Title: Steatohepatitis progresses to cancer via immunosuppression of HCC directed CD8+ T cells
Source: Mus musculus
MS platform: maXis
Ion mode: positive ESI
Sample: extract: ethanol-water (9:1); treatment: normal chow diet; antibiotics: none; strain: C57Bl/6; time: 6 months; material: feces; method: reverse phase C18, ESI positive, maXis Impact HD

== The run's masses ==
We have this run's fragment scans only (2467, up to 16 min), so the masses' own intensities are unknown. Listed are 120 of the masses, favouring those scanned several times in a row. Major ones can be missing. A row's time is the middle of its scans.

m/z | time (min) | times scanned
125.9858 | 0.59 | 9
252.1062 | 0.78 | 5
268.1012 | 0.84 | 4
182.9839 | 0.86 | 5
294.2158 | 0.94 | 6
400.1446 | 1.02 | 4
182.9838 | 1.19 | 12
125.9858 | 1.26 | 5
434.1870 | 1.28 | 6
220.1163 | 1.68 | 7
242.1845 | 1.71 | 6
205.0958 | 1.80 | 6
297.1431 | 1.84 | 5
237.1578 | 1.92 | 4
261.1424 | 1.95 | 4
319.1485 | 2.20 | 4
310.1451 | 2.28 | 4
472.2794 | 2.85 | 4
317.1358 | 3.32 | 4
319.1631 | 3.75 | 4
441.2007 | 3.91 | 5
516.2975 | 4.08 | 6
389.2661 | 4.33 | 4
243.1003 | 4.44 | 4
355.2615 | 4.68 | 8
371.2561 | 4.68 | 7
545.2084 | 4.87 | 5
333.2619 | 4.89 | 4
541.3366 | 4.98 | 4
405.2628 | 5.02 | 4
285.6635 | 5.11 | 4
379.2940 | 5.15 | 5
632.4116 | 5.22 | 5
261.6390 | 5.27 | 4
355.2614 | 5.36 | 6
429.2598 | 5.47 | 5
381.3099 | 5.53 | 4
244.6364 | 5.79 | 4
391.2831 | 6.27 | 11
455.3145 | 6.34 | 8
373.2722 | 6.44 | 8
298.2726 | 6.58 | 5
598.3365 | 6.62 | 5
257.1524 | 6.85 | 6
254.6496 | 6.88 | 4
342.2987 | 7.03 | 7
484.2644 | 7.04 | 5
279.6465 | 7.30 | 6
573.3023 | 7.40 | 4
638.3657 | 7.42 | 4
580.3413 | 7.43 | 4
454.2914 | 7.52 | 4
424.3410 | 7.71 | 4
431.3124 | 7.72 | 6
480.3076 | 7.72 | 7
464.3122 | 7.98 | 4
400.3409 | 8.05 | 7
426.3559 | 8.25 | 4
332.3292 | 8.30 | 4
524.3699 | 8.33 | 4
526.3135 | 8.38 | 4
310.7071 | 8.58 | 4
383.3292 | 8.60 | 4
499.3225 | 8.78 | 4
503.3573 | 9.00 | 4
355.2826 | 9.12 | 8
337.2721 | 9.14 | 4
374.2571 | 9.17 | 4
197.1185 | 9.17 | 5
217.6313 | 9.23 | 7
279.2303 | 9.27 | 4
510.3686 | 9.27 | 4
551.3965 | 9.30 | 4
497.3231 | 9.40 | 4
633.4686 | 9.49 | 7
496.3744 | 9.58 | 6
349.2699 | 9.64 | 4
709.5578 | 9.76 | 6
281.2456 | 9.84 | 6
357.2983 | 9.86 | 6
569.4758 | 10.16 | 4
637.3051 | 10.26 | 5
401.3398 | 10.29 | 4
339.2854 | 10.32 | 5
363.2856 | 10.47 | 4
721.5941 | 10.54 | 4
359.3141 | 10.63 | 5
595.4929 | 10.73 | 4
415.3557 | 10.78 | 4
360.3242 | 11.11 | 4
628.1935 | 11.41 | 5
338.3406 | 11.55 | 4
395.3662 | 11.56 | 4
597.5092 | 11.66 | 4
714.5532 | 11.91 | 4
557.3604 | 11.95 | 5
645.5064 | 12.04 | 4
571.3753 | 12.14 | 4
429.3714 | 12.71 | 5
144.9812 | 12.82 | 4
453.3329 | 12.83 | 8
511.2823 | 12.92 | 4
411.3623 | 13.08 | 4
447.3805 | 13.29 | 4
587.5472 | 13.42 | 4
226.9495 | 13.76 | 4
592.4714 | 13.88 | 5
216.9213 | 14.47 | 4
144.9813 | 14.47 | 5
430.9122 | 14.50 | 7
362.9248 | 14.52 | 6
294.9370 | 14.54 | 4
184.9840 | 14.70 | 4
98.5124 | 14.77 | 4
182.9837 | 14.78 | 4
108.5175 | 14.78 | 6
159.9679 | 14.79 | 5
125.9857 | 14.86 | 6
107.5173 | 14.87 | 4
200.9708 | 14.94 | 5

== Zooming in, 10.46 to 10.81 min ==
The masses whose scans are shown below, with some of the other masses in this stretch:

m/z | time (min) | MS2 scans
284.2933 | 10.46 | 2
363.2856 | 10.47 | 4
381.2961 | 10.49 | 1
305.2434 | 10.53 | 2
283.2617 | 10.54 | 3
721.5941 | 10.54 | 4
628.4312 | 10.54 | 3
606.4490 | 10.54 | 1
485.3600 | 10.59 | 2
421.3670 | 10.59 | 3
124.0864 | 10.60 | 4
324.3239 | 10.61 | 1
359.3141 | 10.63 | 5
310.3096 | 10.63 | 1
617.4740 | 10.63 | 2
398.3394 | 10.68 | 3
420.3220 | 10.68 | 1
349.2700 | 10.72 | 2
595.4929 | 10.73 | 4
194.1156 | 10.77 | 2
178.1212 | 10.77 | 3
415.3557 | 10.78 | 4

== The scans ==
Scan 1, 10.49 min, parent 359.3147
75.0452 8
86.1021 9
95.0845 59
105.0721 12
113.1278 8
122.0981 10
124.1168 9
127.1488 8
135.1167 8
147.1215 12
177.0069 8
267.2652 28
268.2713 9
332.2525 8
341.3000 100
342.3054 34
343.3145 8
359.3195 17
Tentatively the lipid MG 18:0 (C21H42O4, [M+H]+). Estimated probability 0.56.

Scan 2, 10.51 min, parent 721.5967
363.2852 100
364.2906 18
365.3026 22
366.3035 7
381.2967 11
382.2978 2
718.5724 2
Ion formula probably C44H81O7+. This scan alone may not settle the call. Estimated probability 0.81.

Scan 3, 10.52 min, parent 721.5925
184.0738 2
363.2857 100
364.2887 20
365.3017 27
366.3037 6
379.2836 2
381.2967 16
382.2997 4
Ion formula probably C44H81O7+. This scan alone may not settle the call. Estimated probability 0.81.

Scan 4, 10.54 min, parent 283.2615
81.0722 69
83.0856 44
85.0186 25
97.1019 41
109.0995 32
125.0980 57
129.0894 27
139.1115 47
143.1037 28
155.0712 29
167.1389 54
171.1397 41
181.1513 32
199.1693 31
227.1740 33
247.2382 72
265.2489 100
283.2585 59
Composition C18H35O2+; not identified further. Estimated probability 0.98.

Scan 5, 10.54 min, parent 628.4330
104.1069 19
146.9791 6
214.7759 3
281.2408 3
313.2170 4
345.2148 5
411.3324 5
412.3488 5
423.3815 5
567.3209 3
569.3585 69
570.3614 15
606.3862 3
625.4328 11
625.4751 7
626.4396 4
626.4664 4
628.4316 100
Tentatively the lipid LPC 24:1 (C32H64NO7P, [M+Na]+). This scan alone may not settle the call. Estimated probability 0.65.

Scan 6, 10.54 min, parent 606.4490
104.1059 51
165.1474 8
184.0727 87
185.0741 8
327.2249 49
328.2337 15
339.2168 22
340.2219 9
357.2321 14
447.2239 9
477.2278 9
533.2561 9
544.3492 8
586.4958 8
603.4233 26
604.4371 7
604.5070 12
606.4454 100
Comes out with scan 5, and the two masses fit one molecule, C32H64NO7P, as [M+Na]+ there and [M+H]+ here. Fragments are those of a lysophosphatidylcholine. Mass fits LPC 24:1, C32H64NO7P, as [M+H]+. The chain is known only by its carbons and double bonds.

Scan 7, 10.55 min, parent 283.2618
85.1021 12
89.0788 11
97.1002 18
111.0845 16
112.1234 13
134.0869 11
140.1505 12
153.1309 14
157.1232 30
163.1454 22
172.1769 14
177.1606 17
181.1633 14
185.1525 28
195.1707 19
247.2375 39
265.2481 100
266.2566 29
Peaks explained: 265.2481 C18H33O+, 185.1525 C11H21O2+, 157.1232 C9H17O2+. Composition C18H35O2+; not identified further. Estimated probability 0.96.

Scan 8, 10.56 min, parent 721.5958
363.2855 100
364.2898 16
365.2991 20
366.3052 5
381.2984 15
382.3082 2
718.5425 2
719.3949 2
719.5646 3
Ion formula probably C44H81O7+. This scan alone may not settle the call. Estimated probability 0.80.

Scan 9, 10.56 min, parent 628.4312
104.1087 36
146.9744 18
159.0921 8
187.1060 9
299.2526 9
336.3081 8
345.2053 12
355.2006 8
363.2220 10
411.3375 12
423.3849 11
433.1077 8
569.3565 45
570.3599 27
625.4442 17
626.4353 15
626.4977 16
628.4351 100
Comes out with scan 6, and the two masses fit one molecule, C32H64NO7P, as [M+H]+ there and [M+Na]+ here. The ion is then C32H64NNaO7P+.

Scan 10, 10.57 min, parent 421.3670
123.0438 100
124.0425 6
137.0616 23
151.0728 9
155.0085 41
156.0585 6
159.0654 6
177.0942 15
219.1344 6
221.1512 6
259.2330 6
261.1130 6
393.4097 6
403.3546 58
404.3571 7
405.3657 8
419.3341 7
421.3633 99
Fragments: 403.3546 C27H47O2+, 151.0728 C9H11O2+, 123.0438 C7H7O2+. Ion formula probably C27H49O3+. Estimated probability 0.59.

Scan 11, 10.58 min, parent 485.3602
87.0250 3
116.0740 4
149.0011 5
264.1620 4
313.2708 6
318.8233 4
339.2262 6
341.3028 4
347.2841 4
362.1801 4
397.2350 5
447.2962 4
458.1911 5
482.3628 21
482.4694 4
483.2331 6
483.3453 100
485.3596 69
Ion formula probably C29H50NaO4+. This ion alone may not settle the call.

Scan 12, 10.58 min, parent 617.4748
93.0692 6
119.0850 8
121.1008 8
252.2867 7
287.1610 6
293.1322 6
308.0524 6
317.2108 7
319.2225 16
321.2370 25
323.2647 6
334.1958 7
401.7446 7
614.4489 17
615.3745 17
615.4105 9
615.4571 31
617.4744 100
Ion formula probably C36H66NaO6+. This scan alone may not settle the call.

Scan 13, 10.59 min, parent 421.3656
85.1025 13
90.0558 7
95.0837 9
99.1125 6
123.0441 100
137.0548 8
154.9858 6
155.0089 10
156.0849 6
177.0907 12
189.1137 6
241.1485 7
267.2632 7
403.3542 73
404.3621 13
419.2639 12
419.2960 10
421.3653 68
Ion formula probably C27H49O3+. Estimated probability 0.83.

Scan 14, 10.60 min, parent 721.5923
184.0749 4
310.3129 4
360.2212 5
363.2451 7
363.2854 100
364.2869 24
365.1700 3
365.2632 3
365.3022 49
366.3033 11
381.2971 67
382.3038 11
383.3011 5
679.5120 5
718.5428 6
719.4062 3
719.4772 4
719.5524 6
Ion formula probably C44H81O7+. This scan alone may not settle the call. Estimated probability 0.81.

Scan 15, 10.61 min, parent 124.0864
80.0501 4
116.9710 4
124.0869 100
Ion C6H10N3+, likely [M+H]+ of C6H9N3; structure open.

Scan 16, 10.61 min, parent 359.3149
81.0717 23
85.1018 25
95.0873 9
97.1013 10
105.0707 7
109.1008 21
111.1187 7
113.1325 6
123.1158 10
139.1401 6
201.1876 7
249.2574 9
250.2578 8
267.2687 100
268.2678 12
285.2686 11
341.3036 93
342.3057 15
Assigned ions: 341.3036 C21H41O3+, 267.2687 C18H35O+, 123.1158 C9H15+, 109.1008 C8H13+, 97.1013 C7H13+, 85.1018 C6H13+. Likely the lipid MG 18:0 (C21H42O4, [M+H]+). Estimated probability 0.73.

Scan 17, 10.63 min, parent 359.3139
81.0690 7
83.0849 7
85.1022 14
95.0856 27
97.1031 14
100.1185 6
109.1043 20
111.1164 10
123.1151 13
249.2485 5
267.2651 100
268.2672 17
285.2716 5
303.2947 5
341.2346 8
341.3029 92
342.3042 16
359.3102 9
Likely the lipid MG 18:0 (C21H42O4, [M+H]+). Estimated probability 0.75.

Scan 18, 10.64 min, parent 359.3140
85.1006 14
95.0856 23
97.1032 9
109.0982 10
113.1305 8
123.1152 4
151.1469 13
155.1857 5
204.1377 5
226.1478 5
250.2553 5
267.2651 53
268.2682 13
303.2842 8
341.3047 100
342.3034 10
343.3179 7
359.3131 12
Likely the lipid MG 18:0 (C21H42O4, [M+H]+). Estimated probability 0.75.

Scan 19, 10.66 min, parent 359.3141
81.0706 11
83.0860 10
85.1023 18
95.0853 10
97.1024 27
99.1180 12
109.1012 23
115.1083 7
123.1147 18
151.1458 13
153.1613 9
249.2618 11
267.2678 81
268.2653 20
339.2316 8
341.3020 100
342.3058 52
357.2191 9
Assigned ions: 341.3020 C21H41O3+, 267.2678 C18H35O+. Likely the lipid MG 18:0 (C21H42O4, [M+H]+). Estimated probability 0.74.

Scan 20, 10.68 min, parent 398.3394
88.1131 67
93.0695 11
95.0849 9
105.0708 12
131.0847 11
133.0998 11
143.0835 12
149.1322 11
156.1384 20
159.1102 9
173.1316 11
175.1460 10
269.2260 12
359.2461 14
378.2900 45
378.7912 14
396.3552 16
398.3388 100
Composition C27H44NO+; not identified further. This scan alone may not settle the call. Estimated probability 0.95.
Structure candidates for C27H43NO [M+H]+, most likely first:
- Solanidine, CC1CCC2C(C)C3C(CC4C5CC=C6CC(O)CCC6(C)C5CCC43C)N2C1, p=6%
- amylamine-C22:6, CCC=CCC=CCC=CCC=CCC=CCC=CCCC(=O)NCCCCC, p=5%
- none of these, p=89%

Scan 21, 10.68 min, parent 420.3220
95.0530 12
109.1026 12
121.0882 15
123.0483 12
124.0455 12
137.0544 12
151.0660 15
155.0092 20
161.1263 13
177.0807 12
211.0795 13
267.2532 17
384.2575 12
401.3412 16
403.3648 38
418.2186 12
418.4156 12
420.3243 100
Ion formula probably C27H43NNaO+. This ion alone may not settle the call.

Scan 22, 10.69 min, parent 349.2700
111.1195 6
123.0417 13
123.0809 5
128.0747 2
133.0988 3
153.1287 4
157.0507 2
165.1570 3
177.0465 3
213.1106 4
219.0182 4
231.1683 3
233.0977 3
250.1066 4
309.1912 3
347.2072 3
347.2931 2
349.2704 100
Ion formula probably C22H37O3+. This scan alone may not settle the call.

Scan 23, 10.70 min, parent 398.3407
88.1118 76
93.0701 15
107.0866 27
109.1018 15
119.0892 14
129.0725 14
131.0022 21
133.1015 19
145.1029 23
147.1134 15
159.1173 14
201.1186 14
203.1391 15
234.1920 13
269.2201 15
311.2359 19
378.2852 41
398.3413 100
Assigned ions: 107.0866 C8H11+, 88.1118 C5H14N+. Composition C27H44NO+; not identified further.

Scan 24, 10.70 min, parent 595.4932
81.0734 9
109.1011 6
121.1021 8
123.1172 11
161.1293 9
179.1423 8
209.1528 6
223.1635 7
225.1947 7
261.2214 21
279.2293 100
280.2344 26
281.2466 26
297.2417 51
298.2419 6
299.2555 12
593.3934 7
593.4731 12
Ion C36H67O6+, likely [M+H]+ of C36H66O6; structure open. Estimated probability 0.73.
Structure candidates for C36H66O6 [M+H]+, most likely first:
- CCCCCCC(O)CC1OC1CCCCCCCC(=O)OC(CC=CCCCCCCCC(=O)O)CCCCCC, p=7%
- none of these, p=93%

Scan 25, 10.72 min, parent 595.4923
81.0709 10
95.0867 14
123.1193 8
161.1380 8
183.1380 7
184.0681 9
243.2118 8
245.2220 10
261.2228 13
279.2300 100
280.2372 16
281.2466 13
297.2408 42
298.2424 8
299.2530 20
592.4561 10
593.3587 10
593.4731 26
Fragment formulas: 299.2530 C18H35O3+, 297.2408 C18H33O3+, 279.2300 C18H31O2+, 95.0867 C7H11+. Ion C36H67O6+, likely [M+H]+ of C36H66O6; structure open. Estimated probability 0.72.
Structure candidates for C36H66O6 [M+H]+, most likely first:
- CCCCCCC(O)CC1OC1CCCCCCCC(=O)OC(CC=CCCCCCCCC(=O)O)CCCCCC, p=7%
- none of these, p=93%

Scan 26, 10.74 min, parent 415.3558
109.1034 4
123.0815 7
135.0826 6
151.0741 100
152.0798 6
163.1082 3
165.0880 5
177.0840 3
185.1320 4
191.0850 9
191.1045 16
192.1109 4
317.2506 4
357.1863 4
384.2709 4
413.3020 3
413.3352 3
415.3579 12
Fragments: 191.1045 C12H15O2+, 151.0741 C9H11O2+. Ion formula probably C28H47O2+. Estimated probability 0.82. Likely class: Prenol lipids.
Structure candidates for C28H46O2 [M+H]+, most likely first:
- CC(C)=CCCC(C)CCCC(C)CCCC1(C)CCc2cc(O)c(C)c(C)c2O1, p=15%
- CC(=CCCC1(C)CCc2cc(O)c(C)c(C)c2O1)CCCC(C)CCCC(C)C, p=11%
- CC(=CCCC(C)CCCC1(C)CCc2cc(O)c(C)c(C)c2O1)CCCC(C)C, p=11%
- CC(C)=CCCC(C)CCCC(C)CCCC1(C)CCc2c(C)c(O)cc(C)c2O1, p=7%
- CC(=CCCC(C)CCCC1(C)CCc2c(C)c(O)cc(C)c2O1)CCCC(C)C, p=6%
- none of these, p=50%

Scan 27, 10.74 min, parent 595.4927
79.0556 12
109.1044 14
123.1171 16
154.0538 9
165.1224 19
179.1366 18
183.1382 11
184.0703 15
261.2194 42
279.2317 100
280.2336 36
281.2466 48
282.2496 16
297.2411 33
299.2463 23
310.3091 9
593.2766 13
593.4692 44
Fragment formulas: 281.2466 C18H33O2+, 279.2317 C18H31O2+. Ion formula probably C36H67O6+. Estimated probability 0.87.

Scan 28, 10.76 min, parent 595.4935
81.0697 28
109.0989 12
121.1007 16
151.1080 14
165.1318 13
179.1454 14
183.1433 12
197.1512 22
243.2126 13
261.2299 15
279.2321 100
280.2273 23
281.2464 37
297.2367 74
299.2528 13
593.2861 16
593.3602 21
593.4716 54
Ion formula probably C36H67O6+. This scan alone may not settle the call.

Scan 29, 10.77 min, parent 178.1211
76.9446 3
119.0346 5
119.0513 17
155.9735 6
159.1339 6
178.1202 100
Ion formula probably C11H16NO+. This scan alone may not settle the call.

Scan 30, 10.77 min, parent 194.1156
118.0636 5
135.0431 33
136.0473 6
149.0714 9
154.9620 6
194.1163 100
Fragment formulas: 135.0431 C8H7O2+, 118.0636 C8H8N+. Ion formula probably C11H16NO2+. Estimated probability 0.52.

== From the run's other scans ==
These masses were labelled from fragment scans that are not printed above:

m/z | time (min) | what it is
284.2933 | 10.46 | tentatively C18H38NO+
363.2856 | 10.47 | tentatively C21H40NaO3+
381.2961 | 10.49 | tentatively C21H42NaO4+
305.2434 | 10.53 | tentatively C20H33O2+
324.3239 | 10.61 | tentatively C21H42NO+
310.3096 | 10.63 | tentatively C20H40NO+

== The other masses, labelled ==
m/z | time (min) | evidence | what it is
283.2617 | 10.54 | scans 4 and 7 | C18H35O2+
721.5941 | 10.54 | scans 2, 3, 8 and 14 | tentatively C44H81O7+
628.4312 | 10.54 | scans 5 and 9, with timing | probably [M+Na]+ of the molecule that gives 606.4490 (LPC 24:1)
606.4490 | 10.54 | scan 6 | LPC 24:1, C32H64NO7P [M+H]+
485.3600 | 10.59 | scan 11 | tentatively C29H50NaO4+
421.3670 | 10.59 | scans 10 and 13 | tentatively C27H49O3+
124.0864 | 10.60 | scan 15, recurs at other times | probably C6H9N3 [M+H]+ (perhaps background, or a peak's tail)
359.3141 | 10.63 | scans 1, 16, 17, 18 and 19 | likely MG 18:0, C21H42O4 [M+H]+
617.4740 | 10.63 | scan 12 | tentatively C36H66NaO6+
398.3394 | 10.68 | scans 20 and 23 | probably C27H44NO+
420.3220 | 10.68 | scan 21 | tentatively C27H43NNaO+
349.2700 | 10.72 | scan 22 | tentatively C22H37O3+
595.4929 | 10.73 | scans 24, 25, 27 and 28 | probably C36H66O6 [M+H]+
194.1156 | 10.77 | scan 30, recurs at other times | tentatively C11H16NO2+ (perhaps background, or a peak's tail)
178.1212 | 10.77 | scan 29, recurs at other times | tentatively C11H16NO+ (perhaps background, or a peak's tail)
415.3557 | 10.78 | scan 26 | tentatively C28H47O2+

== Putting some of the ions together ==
- At 10.54 min, 2 masses probably come from one molecule, LPC 24:1 (C32H64NO7P): 606.4490 [M+H]+ and 628.4312 [M+Na]+.